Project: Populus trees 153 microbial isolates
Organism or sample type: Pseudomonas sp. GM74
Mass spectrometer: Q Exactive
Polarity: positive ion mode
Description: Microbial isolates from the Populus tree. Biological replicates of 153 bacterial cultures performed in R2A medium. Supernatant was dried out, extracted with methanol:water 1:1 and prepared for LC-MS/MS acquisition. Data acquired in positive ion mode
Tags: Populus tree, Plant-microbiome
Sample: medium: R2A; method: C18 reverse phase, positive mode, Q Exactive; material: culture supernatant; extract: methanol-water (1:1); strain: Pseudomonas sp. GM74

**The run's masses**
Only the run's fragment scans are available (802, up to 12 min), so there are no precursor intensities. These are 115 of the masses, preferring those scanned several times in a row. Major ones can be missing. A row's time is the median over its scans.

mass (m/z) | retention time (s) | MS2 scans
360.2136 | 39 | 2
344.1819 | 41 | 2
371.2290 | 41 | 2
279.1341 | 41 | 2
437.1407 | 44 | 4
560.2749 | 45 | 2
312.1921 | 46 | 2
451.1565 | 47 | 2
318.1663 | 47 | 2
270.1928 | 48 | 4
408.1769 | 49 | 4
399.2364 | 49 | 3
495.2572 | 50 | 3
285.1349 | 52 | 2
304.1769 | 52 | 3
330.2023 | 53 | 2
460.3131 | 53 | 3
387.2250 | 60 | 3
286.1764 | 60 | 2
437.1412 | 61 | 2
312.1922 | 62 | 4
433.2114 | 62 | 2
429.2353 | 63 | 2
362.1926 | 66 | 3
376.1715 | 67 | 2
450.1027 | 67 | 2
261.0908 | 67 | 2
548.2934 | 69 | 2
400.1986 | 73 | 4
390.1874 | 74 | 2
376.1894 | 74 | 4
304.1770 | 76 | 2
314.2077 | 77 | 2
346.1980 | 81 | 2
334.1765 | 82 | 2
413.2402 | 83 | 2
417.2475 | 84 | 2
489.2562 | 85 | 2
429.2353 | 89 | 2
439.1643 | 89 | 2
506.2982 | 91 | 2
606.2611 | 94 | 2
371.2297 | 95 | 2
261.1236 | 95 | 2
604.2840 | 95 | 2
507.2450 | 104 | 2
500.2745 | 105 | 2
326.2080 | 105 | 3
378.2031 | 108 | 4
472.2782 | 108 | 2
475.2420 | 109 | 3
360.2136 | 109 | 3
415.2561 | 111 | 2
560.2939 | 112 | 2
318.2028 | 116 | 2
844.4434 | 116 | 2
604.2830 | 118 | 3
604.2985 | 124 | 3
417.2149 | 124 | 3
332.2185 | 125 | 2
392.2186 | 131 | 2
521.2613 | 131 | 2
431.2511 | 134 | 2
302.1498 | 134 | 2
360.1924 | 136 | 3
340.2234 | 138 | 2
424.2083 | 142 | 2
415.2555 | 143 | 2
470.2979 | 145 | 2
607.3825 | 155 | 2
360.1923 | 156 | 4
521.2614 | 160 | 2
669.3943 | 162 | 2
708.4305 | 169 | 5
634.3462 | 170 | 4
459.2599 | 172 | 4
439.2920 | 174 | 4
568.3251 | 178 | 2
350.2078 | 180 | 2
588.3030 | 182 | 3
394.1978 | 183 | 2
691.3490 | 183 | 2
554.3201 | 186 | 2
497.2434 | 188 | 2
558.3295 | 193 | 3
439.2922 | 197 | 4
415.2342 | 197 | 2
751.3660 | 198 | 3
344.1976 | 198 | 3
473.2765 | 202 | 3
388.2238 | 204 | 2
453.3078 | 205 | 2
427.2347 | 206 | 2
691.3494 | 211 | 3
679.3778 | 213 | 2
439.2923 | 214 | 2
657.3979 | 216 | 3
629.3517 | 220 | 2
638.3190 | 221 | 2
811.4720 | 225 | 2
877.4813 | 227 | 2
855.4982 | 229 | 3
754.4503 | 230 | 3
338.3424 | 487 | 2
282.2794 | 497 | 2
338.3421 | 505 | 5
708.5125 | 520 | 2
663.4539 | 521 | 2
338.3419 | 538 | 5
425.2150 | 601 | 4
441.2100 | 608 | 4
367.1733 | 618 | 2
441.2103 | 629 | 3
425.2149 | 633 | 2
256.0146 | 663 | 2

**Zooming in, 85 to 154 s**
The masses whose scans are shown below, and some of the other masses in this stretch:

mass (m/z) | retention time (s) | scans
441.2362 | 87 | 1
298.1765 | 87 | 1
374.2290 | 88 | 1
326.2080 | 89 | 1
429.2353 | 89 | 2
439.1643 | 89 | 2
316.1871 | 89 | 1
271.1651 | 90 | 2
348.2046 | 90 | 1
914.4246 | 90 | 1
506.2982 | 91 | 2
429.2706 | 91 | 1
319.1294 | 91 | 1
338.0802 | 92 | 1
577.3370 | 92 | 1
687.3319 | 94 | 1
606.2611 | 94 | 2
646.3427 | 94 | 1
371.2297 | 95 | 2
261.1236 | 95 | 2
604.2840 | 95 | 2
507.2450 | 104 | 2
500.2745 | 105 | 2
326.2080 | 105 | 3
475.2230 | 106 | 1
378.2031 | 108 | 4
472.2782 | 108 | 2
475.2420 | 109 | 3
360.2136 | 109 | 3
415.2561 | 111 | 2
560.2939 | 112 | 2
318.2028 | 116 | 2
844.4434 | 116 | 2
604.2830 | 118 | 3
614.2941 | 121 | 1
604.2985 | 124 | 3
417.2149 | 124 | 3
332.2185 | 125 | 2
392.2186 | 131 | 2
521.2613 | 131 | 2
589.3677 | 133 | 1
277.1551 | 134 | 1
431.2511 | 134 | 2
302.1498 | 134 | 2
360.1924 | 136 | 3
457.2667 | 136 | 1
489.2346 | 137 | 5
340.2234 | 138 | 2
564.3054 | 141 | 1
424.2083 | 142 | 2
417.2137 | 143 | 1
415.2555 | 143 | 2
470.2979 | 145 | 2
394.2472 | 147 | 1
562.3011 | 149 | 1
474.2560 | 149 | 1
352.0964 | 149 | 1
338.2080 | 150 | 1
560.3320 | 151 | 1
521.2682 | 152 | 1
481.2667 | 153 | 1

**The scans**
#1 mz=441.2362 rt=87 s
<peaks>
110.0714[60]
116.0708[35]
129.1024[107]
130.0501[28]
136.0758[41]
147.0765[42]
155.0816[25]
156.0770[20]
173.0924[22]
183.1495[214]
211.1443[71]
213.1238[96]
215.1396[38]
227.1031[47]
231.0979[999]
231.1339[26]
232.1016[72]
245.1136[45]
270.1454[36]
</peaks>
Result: Low-mass fragments fit 110.0714 C5H8N3+. Formula: undetermined. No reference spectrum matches.

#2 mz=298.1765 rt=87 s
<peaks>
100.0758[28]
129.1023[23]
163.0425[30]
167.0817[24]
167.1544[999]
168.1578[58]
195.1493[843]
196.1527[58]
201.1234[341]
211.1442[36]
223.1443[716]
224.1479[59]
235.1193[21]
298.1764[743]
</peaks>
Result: Tentative composition C14H24N3O4+. Estimated probability 0.52.
Assigned peaks: 298.1764 = C14H24N3O4+ (precursor) | 223.1443 = C12H19N2O2+ | 201.1234 = C9H17N2O3+ | 195.1493 = C11H19N2O+ | 167.1544 = C10H19N2+

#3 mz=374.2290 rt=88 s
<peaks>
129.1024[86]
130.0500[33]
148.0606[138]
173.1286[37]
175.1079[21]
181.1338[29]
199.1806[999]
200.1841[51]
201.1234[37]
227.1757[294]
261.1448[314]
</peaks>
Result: Ion C17H32N3O6+, likely [M+H]+ of C17H31N3O6; structure open. Estimated probability 1.00.
Assigned peaks: 261.1448 = C11H21N2O5+ | 227.1757 = C12H23N2O2+ | 199.1806 = C11H23N2O+ | 148.0606 = C5H10NO4+
Chance of each structure for C17H31N3O6 [M+H]+: Leu-Leu-Glu, CC(C)CC(N)C(=O)NC(CC(C)C)C(=O)NC(CCC(=O)O)C(=O)O 15% | Ile-Ile-Glu, CCC(C)C(N)C(=O)NC(C(=O)NC(CCC(=O)O)C(=O)O)C(C)CC 6% | Ile-Leu-Glu, CCC(C)C(N)C(=O)NC(CC(C)C)C(=O)NC(CCC(=O)O)C(=O)O 4% | Leu-Ile-Glu, CCC(C)C(NC(=O)C(N)CC(C)C)C(=O)NC(CCC(=O)O)C(=O)O 3% | something else 72%

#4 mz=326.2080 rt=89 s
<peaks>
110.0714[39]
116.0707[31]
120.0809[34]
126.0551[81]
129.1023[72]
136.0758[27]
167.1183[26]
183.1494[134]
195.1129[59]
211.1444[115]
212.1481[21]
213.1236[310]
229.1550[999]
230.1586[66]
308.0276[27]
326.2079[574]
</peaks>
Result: Ion C16H28N3O4+, likely [M+H]+ of C16H27N3O4; structure open. Estimated probability 0.96.
Assigned peaks: 326.2079 = C16H28N3O4+ (precursor) | 229.1550 = C11H21N2O3+ | 213.1236 = C10H17N2O3+ | 211.1444 = C11H19N2O2+ | 195.1129 = C10H15N2O2+ | 183.1494 = C10H19N2O+ | 126.0551 = C6H8NO2+
Chance of each structure for C16H27N3O4 [M+H]+: Pro-Ile-Pro, CCC(C)C(NC(=O)C1CCCN1)C(=O)N1CCCC1C(=O)O 20% | Pro-Pro-Ile, CCC(C)C(NC(=O)C1CCCN1C(=O)C1CCCN1)C(=O)O 11% | Pro-Leu-Pro, CC(C)CC(NC(=O)C1CCCN1)C(=O)N1CCCC1C(=O)O 8% | Pro-Pro-Leu, CC(C)CC(NC(=O)C1CCCN1C(=O)C1CCCN1)C(=O)O 5% | something else 56%

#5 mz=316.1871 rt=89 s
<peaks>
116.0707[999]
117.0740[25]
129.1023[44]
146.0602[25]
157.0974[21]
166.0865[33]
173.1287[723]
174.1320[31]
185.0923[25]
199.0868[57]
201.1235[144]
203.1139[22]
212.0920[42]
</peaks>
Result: Tentatively Leu-Ser-Pro, CC(C)CC(N)C(=O)NC(CO)C(=O)N1CCCC1C(=O)O or a related isomer (C14H25N3O5, [M+H]+). Estimated probability 0.51. Class: Carboxylic acids and derivatives.
Assigned peaks: 212.0920 = C10H14NO4+ | 201.1235 = C9H17N2O3+ | 199.0868 = C12H11N2O+ | 173.1287 = C8H17N2O2+ | 116.0707 = C5H10NO2+

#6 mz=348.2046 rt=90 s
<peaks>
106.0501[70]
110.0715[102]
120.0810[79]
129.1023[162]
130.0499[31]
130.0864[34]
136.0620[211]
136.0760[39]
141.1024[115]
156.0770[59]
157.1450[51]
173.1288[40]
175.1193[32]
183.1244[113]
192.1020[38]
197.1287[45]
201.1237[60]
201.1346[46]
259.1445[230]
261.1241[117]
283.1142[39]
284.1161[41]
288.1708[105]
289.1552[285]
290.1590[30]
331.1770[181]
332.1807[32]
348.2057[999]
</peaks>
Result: Formula candidates: C17H26N5O3+ 0.59. If right, neutral C17H25N5O3, [M+H]+. If C17H26N5O3+: assigned product ions: 331.1770 C17H23N4O3+, 289.1552 C16H21N2O3+, 288.1708 C16H22N3O2+, 261.1241 C14H17N2O3+, 259.1445 C15H19N2O2+, 201.1346 C8H17N4O2+, 201.1237 C9H17N2O3+, 197.1287 C10H17N2O2+, 192.1020 C11H14NO2+, 183.1244 C8H15N4O+, 175.1193 C6H15N4O2+, 173.1288 C8H17N2O2+, 157.1450 C7H17N4+, 156.0770 C6H10N3O2+, 141.1024 C7H13N2O+, 136.0760 C8H10NO+, 136.0620 C5H6N5+, 130.0864 C6H12NO2+, 130.0499 C5H8NO3+, 110.0715 C5H8N3+, 106.0501 C3H8NO3+. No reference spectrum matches.

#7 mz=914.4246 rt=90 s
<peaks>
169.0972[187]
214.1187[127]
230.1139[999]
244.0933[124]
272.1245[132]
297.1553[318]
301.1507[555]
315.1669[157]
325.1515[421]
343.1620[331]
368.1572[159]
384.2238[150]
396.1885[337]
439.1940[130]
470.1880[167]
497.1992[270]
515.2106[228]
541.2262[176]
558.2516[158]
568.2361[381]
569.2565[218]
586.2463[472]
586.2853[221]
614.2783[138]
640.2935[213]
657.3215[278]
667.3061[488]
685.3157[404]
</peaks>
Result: Low-mass fragments fit 169.0972 C8H13N2O2+. Formula: undetermined. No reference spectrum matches.

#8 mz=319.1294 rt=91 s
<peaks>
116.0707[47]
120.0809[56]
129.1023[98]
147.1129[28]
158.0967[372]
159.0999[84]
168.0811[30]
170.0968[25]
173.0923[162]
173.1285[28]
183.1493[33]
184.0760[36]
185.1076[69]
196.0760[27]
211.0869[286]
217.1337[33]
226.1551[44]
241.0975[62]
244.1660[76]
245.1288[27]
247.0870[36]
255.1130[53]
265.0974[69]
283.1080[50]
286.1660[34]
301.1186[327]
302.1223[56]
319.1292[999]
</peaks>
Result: Tentative composition C16H19N2O5+. Estimated probability 0.65.
Assigned peaks: 319.1292 = C16H19N2O5+ (precursor) | 301.1186 = C16H17N2O4+ | 283.1080 = C16H15N2O3+ | 265.0974 = C16H13N2O2+ | 255.1130 = C15H15N2O2+ | 247.0870 = C16H11N2O+ | 245.1288 = C14H17N2O2+ | 241.0975 = C14H13N2O2+ | 217.1337 = C13H17N2O+ | 211.0869 = C13H11N2O+ | 196.0760 = C13H10NO+ | 185.1076 = C12H13N2+ | 184.0760 = C12H10NO+ | 173.0923 = C7H13N2O3+ | 170.0968 = C12H12N+ | 168.0811 = C12H10N+ | 158.0967 = C11H12N+ | 116.0707 = C5H10NO2+

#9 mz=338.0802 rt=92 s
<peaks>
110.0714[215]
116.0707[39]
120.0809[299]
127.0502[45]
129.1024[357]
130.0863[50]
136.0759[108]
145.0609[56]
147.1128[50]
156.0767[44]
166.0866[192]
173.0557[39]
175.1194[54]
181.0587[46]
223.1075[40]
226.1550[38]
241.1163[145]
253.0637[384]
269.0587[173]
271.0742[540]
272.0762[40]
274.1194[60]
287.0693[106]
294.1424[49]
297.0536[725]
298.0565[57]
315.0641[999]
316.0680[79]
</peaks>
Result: Low-mass fragments fit 145.0609 C5H9N2O3+, 136.0759 C8H10NO+, 110.0714 C5H8N3+. Often a marker: 110.0714 (histidine immonium); isomers are possible. Formula: undetermined. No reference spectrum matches.

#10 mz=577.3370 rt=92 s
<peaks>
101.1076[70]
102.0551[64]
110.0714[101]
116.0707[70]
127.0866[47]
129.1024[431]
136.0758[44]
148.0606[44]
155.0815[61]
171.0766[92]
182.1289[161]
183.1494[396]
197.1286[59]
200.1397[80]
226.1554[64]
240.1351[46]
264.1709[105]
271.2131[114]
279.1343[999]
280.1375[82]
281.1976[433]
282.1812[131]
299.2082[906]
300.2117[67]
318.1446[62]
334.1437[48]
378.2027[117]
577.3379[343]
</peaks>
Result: Tentative composition C28H45N6O7+. Estimated probability 0.75.
Assigned peaks: 577.3379 = C28H45N6O7+ (precursor) | 378.2027 = C19H28N3O5+ | 318.1446 = C16H20N3O4+ | 299.2082 = C14H27N4O3+ | 282.1812 = C14H24N3O3+ | 281.1976 = C14H25N4O2+ | 279.1343 = C14H19N2O4+ | 271.2131 = C13H27N4O2+ | 264.1709 = C14H22N3O2+ | 240.1351 = C11H18N3O3+ | 226.1554 = C11H20N3O2+ | 200.1397 = C9H18N3O2+ | 197.1286 = C10H17N2O2+ | 183.1494 = C10H19N2O+ | 182.1289 = C9H16N3O+ | 171.0766 = C7H11N2O3+ | 155.0815 = C7H11N2O2+ | 148.0606 = C5H10NO4+ | 136.0758 = C8H10NO+ | 127.0866 = C6H11N2O+ | 116.0707 = C5H10NO2+ | 110.0714 = C5H8N3+ | 102.0551 = C4H8NO2+ | 101.1076 = C5H13N2+

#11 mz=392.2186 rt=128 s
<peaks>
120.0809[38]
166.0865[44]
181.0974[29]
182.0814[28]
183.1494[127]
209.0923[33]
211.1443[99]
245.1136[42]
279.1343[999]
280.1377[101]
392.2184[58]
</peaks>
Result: Tentatively Ile-Pro-Tyr, CCC(C)C(N)C(=O)N1CCCC1C(=O)NC(Cc1ccc(O)cc1)C(=O)O or a related isomer (C20H29N3O5, [M+H]+). Estimated probability 0.52.
Assigned peaks: 392.2184 = C20H30N3O5+ (precursor) | 279.1343 = C14H19N2O4+ | 245.1136 = C10H17N2O5+ | 211.1443 = C11H19N2O2+ | 183.1494 = C10H19N2O+ | 166.0865 = C9H12NO2+
Chance of each structure for C20H29N3O5 [M+H]+: Ile-Pro-Tyr, CCC(C)C(N)C(=O)N1CCCC1C(=O)NC(Cc1ccc(O)cc1)C(=O)O 16% | Leu-Pro-Tyr, CC(C)CC(N)C(=O)N1CCCC1C(=O)NC(Cc1ccc(O)cc1)C(=O)O 11% | something else 73%

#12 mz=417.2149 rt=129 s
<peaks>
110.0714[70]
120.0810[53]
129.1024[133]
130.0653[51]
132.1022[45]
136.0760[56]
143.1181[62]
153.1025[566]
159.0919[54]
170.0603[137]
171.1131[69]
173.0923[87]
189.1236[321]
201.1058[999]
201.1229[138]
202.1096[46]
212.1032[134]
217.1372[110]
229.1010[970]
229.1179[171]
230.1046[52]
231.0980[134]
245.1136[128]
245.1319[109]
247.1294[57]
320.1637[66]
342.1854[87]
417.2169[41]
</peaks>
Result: Ion C18H33N4O5S+, likely [M+H]+ of C18H32N4O5S; structure open. Estimated probability 0.89.
Assigned peaks: 417.2169 = C18H33N4O5S+ (precursor) | 342.1854 = C16H28N3O3S+ | 320.1637 = C13H26N3O4S+ | 247.1294 = C10H19N2O5+ | 245.1319 = C11H21N2O2S+ | 245.1136 = C10H17N2O5+ | 231.0980 = C9H15N2O5+ | 229.1179 = C10H17N2O4+ | 217.1372 = C10H21N2OS+ | 212.1032 = C9H14N3O3+ | 201.1229 = C9H17N2O3+ | 201.1058 = C9H17N2OS+ | 189.1236 = C8H17N2O3+ | 173.0923 = C7H13N2O3+ | 171.1131 = C8H15N2O2+ | 159.0919 = C10H11N2+ | 153.1025 = C8H13N2O+ | 143.1181 = C7H15N2O+ | 136.0760 = C8H10NO+ | 132.1022 = C6H14NO2+ | 130.0653 = C9H8N+ | 110.0714 = C5H8N3+

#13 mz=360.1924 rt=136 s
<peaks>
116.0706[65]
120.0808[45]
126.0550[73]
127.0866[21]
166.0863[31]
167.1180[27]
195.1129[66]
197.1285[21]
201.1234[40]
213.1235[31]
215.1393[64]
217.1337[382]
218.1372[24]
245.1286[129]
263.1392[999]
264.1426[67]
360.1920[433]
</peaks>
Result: Tentatively Pro-Pro-Phe, O=C(O)C(Cc1ccccc1)NC(=O)C1CCCN1C(=O)C1CCCN1 or a related isomer (C19H25N3O4, [M+H]+). Estimated probability 0.56. Class: Polypeptides.
Assigned peaks: 360.1920 = C19H26N3O4+ (precursor) | 263.1392 = C14H19N2O3+ | 245.1286 = C14H17N2O2+ | 217.1337 = C13H17N2O+ | 215.1393 = C10H19N2O3+ | 201.1234 = C9H17N2O3+ | 195.1129 = C10H15N2O2+ | 126.0550 = C6H8NO2+ | 116.0706 = C5H10NO2+

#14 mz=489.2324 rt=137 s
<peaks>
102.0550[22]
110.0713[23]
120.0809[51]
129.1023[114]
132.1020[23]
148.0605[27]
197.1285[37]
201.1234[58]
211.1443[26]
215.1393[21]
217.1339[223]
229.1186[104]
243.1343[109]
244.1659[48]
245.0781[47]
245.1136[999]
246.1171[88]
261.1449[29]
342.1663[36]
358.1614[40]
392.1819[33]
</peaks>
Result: Formula: undetermined. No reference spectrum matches.

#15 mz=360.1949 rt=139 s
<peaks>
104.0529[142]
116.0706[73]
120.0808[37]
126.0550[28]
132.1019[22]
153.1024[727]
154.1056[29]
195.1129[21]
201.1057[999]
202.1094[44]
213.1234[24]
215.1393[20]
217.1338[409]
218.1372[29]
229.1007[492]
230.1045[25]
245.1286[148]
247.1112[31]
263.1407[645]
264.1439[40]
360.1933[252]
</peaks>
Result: Ion C16H30N3O4S+, likely [M+H]+ of C16H29N3O4S; structure open. Estimated probability 0.86.
Assigned peaks: 360.1933 = C16H30N3O4S+ (precursor) | 245.1286 = C14H17N2O2+ | 229.1007 = C10H17N2O2S+ | 217.1338 = C13H17N2O+ | 201.1057 = C9H17N2OS+ | 153.1024 = C8H13N2O+ | 116.0706 = C5H10NO2+ | 104.0529 = C4H10NS+

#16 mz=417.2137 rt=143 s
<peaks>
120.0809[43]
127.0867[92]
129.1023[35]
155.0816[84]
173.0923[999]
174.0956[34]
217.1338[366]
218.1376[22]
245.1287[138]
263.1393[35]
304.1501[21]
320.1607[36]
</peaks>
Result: Tentatively O=C(O)CNC(=O)C1CCCN1C(=O)C(Cc1ccccc1)NC(=O)C1CCCN1 or a related isomer (C21H28N4O5, [M+H]+). Estimated probability 0.53.
Assigned peaks: 245.1287 = C14H17N2O2+ | 217.1338 = C13H17N2O+ | 173.0923 = C7H13N2O3+ | 155.0816 = C7H11N2O2+ | 127.0867 = C6H11N2O+

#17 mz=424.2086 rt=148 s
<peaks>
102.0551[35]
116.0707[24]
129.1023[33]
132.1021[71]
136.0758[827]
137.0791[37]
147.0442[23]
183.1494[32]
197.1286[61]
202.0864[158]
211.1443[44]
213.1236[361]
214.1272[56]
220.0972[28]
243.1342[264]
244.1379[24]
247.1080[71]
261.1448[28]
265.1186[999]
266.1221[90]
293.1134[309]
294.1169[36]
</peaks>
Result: Tentatively Tyr-Leu-Glu, CC(C)CC(NC(=O)C(N)Cc1ccc(O)cc1)C(=O)NC(CCC(=O)O)C(=O)O or a related isomer (C20H29N3O7, [M+H]+). Estimated probability 0.51.
Assigned peaks: 293.1134 = C14H17N2O5+ | 265.1186 = C13H17N2O4+ | 247.1080 = C13H15N2O3+ | 243.1342 = C11H19N2O4+ | 213.1236 = C10H17N2O3+ | 211.1443 = C11H19N2O2+ | 202.0864 = C12H12NO2+ | 197.1286 = C10H17N2O2+ | 136.0758 = C8H10NO+ | 132.1021 = C6H14NO2+

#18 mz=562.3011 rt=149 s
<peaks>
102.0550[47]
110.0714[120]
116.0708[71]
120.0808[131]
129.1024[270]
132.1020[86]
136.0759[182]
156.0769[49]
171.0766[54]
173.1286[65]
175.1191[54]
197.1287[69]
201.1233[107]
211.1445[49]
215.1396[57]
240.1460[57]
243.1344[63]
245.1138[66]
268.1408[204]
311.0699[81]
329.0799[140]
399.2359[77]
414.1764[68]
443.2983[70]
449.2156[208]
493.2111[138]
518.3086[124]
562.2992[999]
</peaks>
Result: Low-mass fragments fit 173.1286 C8H17N2O2+, 171.0766 C7H11N2O3+, 156.0769 C6H10N3O2+, 136.0759 C8H10NO+, 132.1020 C6H14NO2+, 116.0708 C5H10NO2+, 110.0714 C5H8N3+, 102.0550 C4H8NO2+. Often a marker: 136.0759 (tyrosine immonium), 110.0714 (histidine immonium); isomers are possible. Formula: undetermined. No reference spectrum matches.

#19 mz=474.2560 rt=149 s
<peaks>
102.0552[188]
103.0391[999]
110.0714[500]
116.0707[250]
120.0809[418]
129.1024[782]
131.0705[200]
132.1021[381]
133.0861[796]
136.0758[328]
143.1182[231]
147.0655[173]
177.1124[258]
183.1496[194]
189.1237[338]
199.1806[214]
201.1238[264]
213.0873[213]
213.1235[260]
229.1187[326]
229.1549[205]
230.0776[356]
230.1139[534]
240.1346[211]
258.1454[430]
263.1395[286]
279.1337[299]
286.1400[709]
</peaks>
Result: Ion C20H36N5O8+, likely [M+H]+ of C20H35N5O8; structure open. This scan alone may not settle the call. Estimated probability 0.82.
Assigned peaks: 286.1400 = C12H20N3O5+ | 279.1337 = C14H19N2O4+ | 263.1395 = C14H19N2O3+ | 258.1454 = C11H20N3O4+ | 240.1346 = C11H18N3O3+ | 230.1139 = C9H16N3O4+ | 230.0776 = C8H12N3O5+ | 229.1549 = C11H21N2O3+ | 229.1187 = C10H17N2O4+ | 213.1235 = C10H17N2O3+ | 213.0873 = C9H13N2O4+ | 201.1238 = C9H17N2O3+ | 199.1806 = C11H23N2O+ | 189.1237 = C8H17N2O3+ | 183.1496 = C10H19N2O+ | 177.1124 = C8H17O4+ | 147.0655 = C6H11O4+ | 143.1182 = C7H15N2O+ | 136.0758 = C8H10NO+ | 133.0861 = C6H13O3+ | 132.1021 = C6H14NO2+ | 131.0705 = C6H11O3+ | 116.0707 = C5H10NO2+ | 110.0714 = C5H8N3+ | 103.0391 = C4H7O3+ | 102.0552 = C4H8NO2+

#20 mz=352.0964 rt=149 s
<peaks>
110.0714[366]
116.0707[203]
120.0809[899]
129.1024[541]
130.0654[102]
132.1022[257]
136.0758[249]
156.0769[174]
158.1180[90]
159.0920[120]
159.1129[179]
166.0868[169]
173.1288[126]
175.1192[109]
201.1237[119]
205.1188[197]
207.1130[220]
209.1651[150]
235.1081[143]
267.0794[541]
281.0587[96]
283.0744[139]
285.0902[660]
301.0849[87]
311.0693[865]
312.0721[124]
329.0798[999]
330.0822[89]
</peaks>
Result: Low-mass fragments fit 166.0868 C9H12NO2+, 159.0920 C10H11N2+, 156.0769 C6H10N3O2+, 136.0758 C8H10NO+, 132.1022 C6H14NO2+, 130.0654 C9H8N+, 116.0707 C5H10NO2+, 110.0714 C5H8N3+. Often a marker: 136.0758 (tyrosine immonium), 110.0714 (histidine immonium); isomers are possible. Formula: undetermined. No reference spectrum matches.

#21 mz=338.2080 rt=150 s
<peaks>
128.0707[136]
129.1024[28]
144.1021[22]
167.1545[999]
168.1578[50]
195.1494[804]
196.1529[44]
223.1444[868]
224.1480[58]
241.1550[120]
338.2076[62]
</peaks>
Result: Ion C17H28N3O4+, likely [M+H]+ of C17H27N3O4; structure open. Estimated probability 0.89.
Assigned peaks: 338.2076 = C17H28N3O4+ (precursor) | 241.1550 = C12H21N2O3+ | 223.1444 = C12H19N2O2+ | 195.1494 = C11H19N2O+ | 167.1545 = C10H19N2+ | 128.0707 = C6H10NO2+

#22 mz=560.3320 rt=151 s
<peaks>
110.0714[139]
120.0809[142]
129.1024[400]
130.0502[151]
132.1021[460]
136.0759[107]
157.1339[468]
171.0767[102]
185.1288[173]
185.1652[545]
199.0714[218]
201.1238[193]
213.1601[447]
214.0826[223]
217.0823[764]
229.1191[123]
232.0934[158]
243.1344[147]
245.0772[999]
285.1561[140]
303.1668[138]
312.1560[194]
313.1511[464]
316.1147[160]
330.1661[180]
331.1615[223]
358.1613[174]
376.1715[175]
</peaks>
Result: Tentative composition C25H46N5O9+. The call may need more than this one scan. Estimated probability 0.72.
Assigned peaks: 376.1715 = C15H26N3O8+ | 358.1613 = C15H24N3O7+ | 331.1615 = C13H23N4O6+ | 330.1661 = C14H24N3O6+ | 316.1147 = C12H18N3O7+ | 313.1511 = C13H21N4O5+ | 312.1560 = C14H22N3O5+ | 303.1668 = C12H23N4O5+ | 285.1561 = C12H21N4O4+ | 245.0772 = C9H13N2O6+ | 243.1344 = C11H19N2O4+ | 232.0934 = C8H14N3O5+ | 229.1191 = C10H17N2O4+ | 217.0823 = C8H13N2O5+ | 214.0826 = C8H12N3O4+ | 213.1601 = C11H21N2O2+ | 201.1238 = C9H17N2O3+ | 199.0714 = C8H11N2O4+ | 185.1652 = C10H21N2O+ | 185.1288 = C9H17N2O2+ | 171.0767 = C7H11N2O3+ | 157.1339 = C8H17N2O+ | 136.0759 = C8H10NO+ | 132.1021 = C6H14NO2+ | 130.0502 = C5H8NO3+ | 110.0714 = C5H8N3+

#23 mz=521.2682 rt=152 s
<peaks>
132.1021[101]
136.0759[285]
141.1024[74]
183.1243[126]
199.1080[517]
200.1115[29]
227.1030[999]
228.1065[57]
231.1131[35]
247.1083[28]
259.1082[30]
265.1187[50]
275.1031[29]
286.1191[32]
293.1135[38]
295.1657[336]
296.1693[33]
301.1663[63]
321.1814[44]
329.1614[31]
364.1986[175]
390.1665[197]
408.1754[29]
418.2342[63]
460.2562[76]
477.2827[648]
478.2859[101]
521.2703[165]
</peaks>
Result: Low-mass fragments fit 141.1024 C7H13N2O+, 136.0759 C8H10NO+, 132.1021 C6H14NO2+. Often a marker: 136.0759 (tyrosine immonium); isomers are possible. Formula: undetermined. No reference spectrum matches.

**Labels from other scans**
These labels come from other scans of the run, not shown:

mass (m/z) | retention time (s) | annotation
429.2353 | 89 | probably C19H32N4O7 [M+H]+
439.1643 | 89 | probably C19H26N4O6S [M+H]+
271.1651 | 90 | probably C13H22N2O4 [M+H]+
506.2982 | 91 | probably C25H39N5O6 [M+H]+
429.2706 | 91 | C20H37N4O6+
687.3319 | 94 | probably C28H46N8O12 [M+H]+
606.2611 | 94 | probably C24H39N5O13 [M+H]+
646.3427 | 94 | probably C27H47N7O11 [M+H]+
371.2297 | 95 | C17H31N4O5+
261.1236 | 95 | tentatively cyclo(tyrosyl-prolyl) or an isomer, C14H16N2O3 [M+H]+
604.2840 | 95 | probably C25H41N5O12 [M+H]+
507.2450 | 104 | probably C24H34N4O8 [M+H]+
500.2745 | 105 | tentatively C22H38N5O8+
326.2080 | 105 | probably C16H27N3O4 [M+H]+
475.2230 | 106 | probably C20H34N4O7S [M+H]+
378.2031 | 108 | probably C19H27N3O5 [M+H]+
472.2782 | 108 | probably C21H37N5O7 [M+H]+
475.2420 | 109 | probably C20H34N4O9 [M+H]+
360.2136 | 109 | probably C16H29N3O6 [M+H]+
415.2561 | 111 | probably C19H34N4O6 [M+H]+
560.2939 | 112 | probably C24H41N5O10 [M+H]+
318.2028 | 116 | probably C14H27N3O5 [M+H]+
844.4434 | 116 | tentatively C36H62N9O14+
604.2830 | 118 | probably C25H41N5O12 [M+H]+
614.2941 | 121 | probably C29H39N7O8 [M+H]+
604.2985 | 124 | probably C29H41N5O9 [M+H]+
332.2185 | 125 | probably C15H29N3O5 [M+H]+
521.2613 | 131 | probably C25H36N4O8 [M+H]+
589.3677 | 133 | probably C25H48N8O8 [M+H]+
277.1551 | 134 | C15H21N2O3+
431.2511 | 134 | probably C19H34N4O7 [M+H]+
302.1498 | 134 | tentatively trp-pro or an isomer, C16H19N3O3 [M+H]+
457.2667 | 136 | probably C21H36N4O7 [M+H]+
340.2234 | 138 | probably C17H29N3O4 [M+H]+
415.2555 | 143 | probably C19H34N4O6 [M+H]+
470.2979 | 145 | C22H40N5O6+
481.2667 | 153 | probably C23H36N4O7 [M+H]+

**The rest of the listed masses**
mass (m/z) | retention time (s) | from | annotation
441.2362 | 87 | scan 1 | unlabelled
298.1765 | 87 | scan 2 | tentatively C14H24N3O4+
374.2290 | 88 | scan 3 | probably C17H31N3O6 [M+H]+
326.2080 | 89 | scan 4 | probably C16H27N3O4 [M+H]+
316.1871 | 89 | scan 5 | tentatively Leu-Ser-Pro or an isomer, C14H25N3O5 [M+H]+
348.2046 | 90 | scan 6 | unlabelled
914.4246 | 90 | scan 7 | unlabelled
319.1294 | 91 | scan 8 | tentatively C16H19N2O5+
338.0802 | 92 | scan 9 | unlabelled
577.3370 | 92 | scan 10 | tentatively C28H45N6O7+
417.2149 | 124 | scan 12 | probably C18H32N4O5S [M+H]+
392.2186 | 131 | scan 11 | tentatively Ile-Pro-Tyr or an isomer, C20H29N3O5 [M+H]+
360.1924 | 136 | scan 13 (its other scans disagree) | tentatively Pro-Pro-Phe or an isomer, C19H25N3O4 [M+H]+
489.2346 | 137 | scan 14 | unlabelled
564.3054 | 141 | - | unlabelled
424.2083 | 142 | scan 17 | tentatively Tyr-Leu-Glu or an isomer, C20H29N3O7 [M+H]+
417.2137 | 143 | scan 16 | tentatively O=C(O)CNC(=O)C1CCCN1C(=O)C(Cc1ccccc1)NC(=O)C1CCCN1 or an isomer, C21H28N4O5 [M+H]+
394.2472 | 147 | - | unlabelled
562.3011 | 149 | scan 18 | unlabelled
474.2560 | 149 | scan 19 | probably C20H35N5O8 [M+H]+
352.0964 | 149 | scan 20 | unlabelled
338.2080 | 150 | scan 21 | probably C17H27N3O4 [M+H]+
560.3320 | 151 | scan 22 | tentatively C25H46N5O9+
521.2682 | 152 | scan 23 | unlabelled